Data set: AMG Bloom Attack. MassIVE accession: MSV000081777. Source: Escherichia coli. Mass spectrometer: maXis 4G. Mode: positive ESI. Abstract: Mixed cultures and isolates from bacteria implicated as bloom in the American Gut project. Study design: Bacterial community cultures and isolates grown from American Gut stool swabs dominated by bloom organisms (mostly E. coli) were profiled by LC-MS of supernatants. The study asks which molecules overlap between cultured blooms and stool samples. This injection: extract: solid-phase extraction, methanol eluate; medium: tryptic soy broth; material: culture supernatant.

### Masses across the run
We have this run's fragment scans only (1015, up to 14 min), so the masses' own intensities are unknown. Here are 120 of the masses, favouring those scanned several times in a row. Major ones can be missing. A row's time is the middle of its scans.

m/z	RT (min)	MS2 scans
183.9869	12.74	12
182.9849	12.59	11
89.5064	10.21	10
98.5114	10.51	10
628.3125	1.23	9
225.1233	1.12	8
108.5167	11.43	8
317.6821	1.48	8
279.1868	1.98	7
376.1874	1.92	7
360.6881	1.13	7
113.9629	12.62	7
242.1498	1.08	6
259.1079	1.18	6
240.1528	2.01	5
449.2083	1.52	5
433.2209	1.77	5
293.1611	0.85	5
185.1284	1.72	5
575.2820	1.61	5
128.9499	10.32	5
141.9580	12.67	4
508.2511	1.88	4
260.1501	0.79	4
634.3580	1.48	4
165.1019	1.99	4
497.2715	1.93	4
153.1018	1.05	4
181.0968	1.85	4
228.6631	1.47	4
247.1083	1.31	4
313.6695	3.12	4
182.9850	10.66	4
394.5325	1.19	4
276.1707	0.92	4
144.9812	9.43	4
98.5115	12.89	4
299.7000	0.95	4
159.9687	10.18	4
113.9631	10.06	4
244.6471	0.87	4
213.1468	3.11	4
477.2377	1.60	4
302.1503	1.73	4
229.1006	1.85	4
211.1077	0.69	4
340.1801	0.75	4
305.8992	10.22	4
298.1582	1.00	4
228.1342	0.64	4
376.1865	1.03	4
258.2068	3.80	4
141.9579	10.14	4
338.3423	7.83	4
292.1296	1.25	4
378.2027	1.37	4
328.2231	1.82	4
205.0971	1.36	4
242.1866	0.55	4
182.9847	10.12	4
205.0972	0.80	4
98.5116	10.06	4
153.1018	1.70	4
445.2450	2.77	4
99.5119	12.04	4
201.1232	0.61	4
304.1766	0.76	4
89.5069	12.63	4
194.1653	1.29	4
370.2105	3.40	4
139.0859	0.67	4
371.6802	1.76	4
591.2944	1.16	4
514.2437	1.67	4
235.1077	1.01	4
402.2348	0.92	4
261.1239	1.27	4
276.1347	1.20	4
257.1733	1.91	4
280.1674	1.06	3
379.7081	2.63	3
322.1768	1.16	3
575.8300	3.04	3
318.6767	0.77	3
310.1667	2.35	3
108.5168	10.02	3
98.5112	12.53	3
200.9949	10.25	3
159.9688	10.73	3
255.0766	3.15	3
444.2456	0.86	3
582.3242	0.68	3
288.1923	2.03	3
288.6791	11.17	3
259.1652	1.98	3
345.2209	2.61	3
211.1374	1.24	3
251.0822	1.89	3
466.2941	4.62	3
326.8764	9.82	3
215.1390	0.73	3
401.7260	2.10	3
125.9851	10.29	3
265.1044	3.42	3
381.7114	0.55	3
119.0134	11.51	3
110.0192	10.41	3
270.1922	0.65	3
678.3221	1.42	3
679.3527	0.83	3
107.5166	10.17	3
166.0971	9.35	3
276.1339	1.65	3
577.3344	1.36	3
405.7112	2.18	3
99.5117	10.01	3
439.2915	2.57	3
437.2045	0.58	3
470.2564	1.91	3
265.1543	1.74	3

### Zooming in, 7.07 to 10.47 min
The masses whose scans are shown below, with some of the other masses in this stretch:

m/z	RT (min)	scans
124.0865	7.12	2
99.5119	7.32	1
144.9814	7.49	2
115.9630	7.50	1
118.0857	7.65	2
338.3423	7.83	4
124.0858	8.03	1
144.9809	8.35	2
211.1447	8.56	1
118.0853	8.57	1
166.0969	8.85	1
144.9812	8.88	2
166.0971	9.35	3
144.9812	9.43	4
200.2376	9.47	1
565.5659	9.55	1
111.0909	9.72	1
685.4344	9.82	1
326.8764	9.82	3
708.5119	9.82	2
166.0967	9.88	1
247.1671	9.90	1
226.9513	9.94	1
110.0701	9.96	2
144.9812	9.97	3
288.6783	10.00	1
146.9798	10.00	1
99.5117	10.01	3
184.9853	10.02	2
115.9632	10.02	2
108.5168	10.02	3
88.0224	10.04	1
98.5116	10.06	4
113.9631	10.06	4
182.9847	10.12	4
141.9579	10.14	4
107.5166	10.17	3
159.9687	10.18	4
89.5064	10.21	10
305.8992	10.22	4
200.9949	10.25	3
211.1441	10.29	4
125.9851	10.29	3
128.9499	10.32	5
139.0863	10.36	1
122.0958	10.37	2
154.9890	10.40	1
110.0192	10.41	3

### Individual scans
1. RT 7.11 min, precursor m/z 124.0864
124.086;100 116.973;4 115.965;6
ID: Tentative composition C6H10N3+. This scan alone may not settle the call.

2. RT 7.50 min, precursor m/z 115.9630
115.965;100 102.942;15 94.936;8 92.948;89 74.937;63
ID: Reads as inorganic or metal-containing ion. Estimated probability 0.80.

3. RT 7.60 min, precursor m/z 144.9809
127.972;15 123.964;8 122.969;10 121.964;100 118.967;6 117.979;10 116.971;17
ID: Reads as inorganic or metal-containing ion. Estimated probability 0.80.

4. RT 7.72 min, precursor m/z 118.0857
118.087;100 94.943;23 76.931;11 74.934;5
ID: Tentative composition C5H12NO2+. This scan alone may not settle the call.

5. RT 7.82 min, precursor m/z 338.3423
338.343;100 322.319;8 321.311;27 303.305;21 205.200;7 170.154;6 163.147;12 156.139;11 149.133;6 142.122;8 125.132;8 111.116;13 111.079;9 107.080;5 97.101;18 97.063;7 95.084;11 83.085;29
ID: Probably FA 22:1 amide, C22H43NO, as [M+H]+. Estimated probability 0.90.
Fragment ions: 83.085 C6H11+ | 95.084 C7H11+ | 97.063 C6H9O+ | 97.101 C7H13+ | 111.079 C7H11O+ | 111.116 C8H15+ | 125.132 C9H17+ | 142.122 C8H16NO+ | 149.133 C11H17+ | 156.139 C9H18NO+ | 163.147 C12H19+ | 170.154 C10H20NO+ | 303.305 C22H39+ (H2O + NH3 lost) | 338.343 precursor

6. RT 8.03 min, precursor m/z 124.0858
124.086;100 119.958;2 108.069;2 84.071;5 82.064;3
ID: Composition C6H10N3+; not identified further. This scan alone may not settle the call.

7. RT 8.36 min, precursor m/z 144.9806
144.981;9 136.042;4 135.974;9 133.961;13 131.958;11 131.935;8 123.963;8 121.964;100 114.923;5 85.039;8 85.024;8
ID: Tentative composition C2H7ClO3P+. This scan alone may not settle the call. Some main peaks are unassigned, so the spectrum may be mixed.

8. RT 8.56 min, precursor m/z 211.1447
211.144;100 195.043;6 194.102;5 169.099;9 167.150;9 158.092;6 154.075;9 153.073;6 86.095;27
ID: Tentative composition C11H19N2O2+.

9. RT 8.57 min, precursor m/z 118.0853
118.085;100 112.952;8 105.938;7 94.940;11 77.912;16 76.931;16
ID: Composition C5H12NO2+; not identified further. This scan alone may not settle the call.

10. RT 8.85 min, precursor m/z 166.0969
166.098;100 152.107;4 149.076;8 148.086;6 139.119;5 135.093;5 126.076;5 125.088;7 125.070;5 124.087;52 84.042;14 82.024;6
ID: C8H12N3O+; most likely C8H11N3O as [M+H]+. No structure assigned. This scan alone may not settle the call. Estimated probability 0.87.
Fragment ions: 124.087 C6H10N3+ (C2H2O lost) | 125.070 C6H9N2O+ (C2H3N lost) | 148.086 C8H10N3+ (H2O lost) | 166.098 precursor

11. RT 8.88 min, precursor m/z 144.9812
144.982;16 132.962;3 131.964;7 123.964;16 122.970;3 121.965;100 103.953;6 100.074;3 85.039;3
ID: Reads as inorganic or metal-containing ion. Estimated probability 0.80.

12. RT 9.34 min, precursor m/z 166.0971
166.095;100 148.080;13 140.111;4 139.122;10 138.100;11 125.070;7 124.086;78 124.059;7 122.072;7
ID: Candidate ion formulas, none certain: C8H12N3O+, score 0.14. Neutral losses: C2H2O to 124.086.

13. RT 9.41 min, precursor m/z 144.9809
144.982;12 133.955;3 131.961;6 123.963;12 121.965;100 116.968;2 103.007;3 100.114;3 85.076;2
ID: Reads as inorganic or metal-containing ion. Estimated probability 0.80.

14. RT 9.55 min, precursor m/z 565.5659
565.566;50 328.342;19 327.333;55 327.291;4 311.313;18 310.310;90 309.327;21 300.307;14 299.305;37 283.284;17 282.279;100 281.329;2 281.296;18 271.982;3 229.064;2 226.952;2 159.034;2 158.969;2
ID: Likely N-[2-(hexadecanoylamino)ethyl]octadecanamide, CCCCCCCCCCCCCCCCCC(=O)NCCNC(=O)CCCCCCCCCCCCCCC or a close isomer (C36H72N2O2, [M+H]+). Estimated probability 0.72.
Fragment ions: 281.296 C18H37N2+ | 282.279 C18H36NO+ | 299.305 C18H39N2O+ | 309.327 C20H41N2+ | 310.310 C20H40NO+ | 565.566 precursor

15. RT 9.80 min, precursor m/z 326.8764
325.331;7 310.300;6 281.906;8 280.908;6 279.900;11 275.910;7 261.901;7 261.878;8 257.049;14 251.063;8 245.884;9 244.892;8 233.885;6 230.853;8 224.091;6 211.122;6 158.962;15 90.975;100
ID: Probably not a sample metabolite as such: salt cluster ion, C2H6O6Cl2Na4K+. This scan alone may not settle the call. Estimated probability 0.92.

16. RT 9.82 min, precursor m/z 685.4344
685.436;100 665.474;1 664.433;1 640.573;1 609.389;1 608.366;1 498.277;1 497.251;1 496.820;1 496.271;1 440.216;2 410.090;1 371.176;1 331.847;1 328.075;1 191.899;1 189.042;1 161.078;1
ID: Tentative composition C42H63NaO4P+. Another ion of the same compound would help confirm this.

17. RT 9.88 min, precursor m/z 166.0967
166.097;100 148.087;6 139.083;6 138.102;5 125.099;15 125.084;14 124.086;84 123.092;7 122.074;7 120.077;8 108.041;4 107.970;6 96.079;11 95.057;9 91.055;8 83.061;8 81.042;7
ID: C8H12N3O+; most likely C8H11N3O as [M+H]+. No structure assigned. This scan alone may not settle the call. Estimated probability 0.81.
Ranked candidates for C8H11N3O [M+H]+: 7% N-(2,5-dimethylpyrimidin-4-yl)acetamide, CC(=O)Nc1nc(C)ncc1C (in silico) | 3% CC(=O)Nc1cnc(C)nc1C (in silico) | 3% CC(=O)Nc1nc(C)cnc1C (in silico) | 87% other
Fragment ions: 83.061 C4H7N2+ (C4H5NO lost) | 91.055 C7H7+ (CH5N3O lost) | 123.092 C7H11N2+ (HNCO lost) | 124.086 C6H10N3+ (C2H2O lost) | 138.102 C7H12N3+ (CO lost) | 148.087 C8H10N3+ (H2O lost) | 166.097 precursor

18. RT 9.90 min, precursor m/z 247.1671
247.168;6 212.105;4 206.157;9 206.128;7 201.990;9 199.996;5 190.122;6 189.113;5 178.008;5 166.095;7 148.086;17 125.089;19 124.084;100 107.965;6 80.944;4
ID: Composition C12H19N6+; not identified further. This scan alone may not settle the call. Some main peaks are unassigned, so the spectrum may be mixed.

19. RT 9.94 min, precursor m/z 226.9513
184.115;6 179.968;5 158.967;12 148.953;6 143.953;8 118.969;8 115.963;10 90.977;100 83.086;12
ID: Reads as salt cluster ion. This scan alone may not settle the call. Estimated probability 0.95.

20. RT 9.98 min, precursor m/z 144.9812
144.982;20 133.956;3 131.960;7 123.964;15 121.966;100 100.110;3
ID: Reads as inorganic or metal-containing ion. This scan alone may not settle the call. Estimated probability 0.78.

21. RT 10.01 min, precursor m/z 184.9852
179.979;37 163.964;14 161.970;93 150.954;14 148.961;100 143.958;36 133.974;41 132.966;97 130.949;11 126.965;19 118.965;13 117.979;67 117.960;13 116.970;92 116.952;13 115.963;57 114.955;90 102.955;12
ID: Reads as inorganic or metal-containing ion. Estimated probability 0.80.

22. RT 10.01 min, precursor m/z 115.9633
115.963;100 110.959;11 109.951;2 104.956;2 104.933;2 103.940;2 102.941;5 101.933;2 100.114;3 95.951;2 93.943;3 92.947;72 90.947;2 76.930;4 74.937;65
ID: Reads as inorganic or metal-containing ion. Estimated probability 0.80.

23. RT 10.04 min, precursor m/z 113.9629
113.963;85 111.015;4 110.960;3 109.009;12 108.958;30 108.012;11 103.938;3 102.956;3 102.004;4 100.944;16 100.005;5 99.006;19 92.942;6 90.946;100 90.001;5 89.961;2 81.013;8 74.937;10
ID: Reads as inorganic or metal-containing ion. Estimated probability 0.80.

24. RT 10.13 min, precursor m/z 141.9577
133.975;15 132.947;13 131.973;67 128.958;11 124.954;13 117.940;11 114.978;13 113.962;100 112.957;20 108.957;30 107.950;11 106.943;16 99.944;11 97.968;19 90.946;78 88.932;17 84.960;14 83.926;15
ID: Reads as inorganic or metal-containing ion. Estimated probability 0.80.

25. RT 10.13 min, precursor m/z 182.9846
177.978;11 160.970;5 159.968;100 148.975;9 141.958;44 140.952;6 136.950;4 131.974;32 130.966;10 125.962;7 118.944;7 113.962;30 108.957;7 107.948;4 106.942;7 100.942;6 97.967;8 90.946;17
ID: Reads as inorganic or metal-containing ion. Estimated probability 0.80.

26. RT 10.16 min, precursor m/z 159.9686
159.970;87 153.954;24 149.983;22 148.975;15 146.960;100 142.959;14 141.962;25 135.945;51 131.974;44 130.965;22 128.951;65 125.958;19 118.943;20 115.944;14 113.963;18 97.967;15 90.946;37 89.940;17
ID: Reads as inorganic or metal-containing ion. Estimated probability 0.80.

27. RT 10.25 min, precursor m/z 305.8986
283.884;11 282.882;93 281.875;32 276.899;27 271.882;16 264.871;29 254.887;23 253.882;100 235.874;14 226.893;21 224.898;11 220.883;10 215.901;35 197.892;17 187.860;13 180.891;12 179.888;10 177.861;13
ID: Reads as inorganic or metal-containing ion. Estimated probability 0.80.

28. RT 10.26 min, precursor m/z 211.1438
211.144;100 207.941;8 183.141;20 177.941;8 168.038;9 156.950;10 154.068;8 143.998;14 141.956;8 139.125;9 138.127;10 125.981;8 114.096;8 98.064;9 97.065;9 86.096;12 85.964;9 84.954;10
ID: Tentative composition C11H19N2O2+. This scan alone may not settle the call.

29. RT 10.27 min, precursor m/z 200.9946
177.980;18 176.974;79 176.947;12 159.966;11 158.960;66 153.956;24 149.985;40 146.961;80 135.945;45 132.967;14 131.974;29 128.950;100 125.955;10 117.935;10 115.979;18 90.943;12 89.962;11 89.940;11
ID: Reads as inorganic or metal-containing ion. Estimated probability 0.80.

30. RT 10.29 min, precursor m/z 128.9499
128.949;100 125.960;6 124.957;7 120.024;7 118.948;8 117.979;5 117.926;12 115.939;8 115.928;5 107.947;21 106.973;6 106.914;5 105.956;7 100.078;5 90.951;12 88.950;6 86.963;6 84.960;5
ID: Tentative composition C2H3Cl2O2+. This scan alone may not settle the call.

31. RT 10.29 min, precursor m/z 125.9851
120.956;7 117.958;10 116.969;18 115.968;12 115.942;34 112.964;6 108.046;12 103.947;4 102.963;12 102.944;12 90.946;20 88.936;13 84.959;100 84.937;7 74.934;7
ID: Reads as inorganic or metal-containing ion. Estimated probability 0.80.

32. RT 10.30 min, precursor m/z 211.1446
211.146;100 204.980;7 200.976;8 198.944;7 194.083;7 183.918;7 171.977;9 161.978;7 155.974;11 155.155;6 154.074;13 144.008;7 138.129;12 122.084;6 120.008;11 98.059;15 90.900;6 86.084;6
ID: C11H19N2O2+; most likely C11H18N2O2 as [M+H]+. No structure assigned.

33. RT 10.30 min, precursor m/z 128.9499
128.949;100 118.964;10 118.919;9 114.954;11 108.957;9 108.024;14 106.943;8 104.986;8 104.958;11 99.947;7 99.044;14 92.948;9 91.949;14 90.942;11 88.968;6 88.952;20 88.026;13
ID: Tentative composition C2H3Cl2O2+. This scan alone may not settle the call. Some main peaks are unassigned, so the spectrum may be mixed.

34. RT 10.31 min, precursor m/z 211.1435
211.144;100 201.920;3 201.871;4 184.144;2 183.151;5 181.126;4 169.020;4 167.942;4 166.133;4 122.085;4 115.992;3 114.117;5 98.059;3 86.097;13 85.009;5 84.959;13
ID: Composition C11H19N2O2+; not identified further. This scan alone may not settle the call.

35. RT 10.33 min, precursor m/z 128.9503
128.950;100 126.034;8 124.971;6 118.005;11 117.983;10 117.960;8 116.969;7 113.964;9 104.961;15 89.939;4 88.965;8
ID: Tentative composition C2H3Cl2O2+. This scan alone may not settle the call.

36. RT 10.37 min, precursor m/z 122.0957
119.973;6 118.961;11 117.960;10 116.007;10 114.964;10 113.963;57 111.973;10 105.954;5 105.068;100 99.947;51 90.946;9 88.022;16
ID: Composition C8H12N+; not identified further. This scan alone may not settle the call. Some main peaks are unassigned, so the spectrum may be mixed.

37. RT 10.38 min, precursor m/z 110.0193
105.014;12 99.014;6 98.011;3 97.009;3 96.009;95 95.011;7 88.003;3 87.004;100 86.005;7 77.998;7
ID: Reads as inorganic or metal-containing ion. Estimated probability 0.81.

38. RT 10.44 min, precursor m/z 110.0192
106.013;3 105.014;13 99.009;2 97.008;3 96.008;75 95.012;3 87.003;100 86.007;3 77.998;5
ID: Reads as inorganic or metal-containing ion. This scan alone may not settle the call. Estimated probability 0.90.

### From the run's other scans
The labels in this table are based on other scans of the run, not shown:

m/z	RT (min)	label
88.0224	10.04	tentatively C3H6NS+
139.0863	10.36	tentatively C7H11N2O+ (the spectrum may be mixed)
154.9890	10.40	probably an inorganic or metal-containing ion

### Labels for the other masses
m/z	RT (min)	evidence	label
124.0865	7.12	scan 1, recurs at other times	tentatively C6H10N3+ (perhaps background, or a peak's tail)
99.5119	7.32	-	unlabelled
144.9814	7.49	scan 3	probably an inorganic or metal-containing ion
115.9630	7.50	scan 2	probably an inorganic or metal-containing ion
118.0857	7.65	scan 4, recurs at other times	tentatively C5H12NO2+ (perhaps background, or a peak's tail)
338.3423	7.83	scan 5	likely FA 22:1 amide, C22H43NO [M+H]+, usually a lab contaminant
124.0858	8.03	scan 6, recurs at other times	probably C6H10N3+ (perhaps background, or a peak's tail)
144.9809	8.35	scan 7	tentatively C2H7ClO3P+ (the spectrum may be mixed)
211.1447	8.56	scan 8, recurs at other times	tentatively C11H19N2O2+ (perhaps background, or a peak's tail)
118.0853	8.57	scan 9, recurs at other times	probably C5H12NO2+ (perhaps background, or a peak's tail)
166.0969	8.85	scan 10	probably C8H11N3O [M+H]+
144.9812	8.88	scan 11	probably an inorganic or metal-containing ion
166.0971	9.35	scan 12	unlabelled
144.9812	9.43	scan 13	probably an inorganic or metal-containing ion
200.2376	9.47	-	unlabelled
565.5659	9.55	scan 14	likely N-[2-(hexadecanoylamino)ethyl]octadecanamide or an isomer, C36H72N2O2 [M+H]+, usually a lab contaminant
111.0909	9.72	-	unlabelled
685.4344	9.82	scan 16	tentatively C42H63NaO4P+
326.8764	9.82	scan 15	probably a salt cluster ion
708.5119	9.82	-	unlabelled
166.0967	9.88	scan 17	probably C8H11N3O [M+H]+
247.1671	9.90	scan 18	probably C12H19N6+ (the spectrum may be mixed)
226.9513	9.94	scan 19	probably a salt cluster ion
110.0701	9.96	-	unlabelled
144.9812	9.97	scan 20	probably an inorganic or metal-containing ion
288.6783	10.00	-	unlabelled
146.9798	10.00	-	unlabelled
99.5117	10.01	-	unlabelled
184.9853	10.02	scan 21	probably an inorganic or metal-containing ion
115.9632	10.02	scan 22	probably an inorganic or metal-containing ion
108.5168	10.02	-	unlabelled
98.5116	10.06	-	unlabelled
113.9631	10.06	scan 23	probably an inorganic or metal-containing ion
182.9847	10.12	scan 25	probably an inorganic or metal-containing ion
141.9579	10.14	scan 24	probably an inorganic or metal-containing ion
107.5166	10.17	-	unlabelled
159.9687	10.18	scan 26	probably an inorganic or metal-containing ion
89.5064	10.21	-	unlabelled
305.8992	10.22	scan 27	probably an inorganic or metal-containing ion
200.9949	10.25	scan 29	probably an inorganic or metal-containing ion
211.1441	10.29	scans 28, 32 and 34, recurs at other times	probably C11H18N2O2 [M+H]+ (perhaps background, or a peak's tail)
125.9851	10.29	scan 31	probably an inorganic or metal-containing ion
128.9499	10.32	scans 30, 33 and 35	tentatively C2H3Cl2O2+
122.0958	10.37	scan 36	probably C8H12N+ (the spectrum may be mixed)
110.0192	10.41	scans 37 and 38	probably an inorganic or metal-containing ion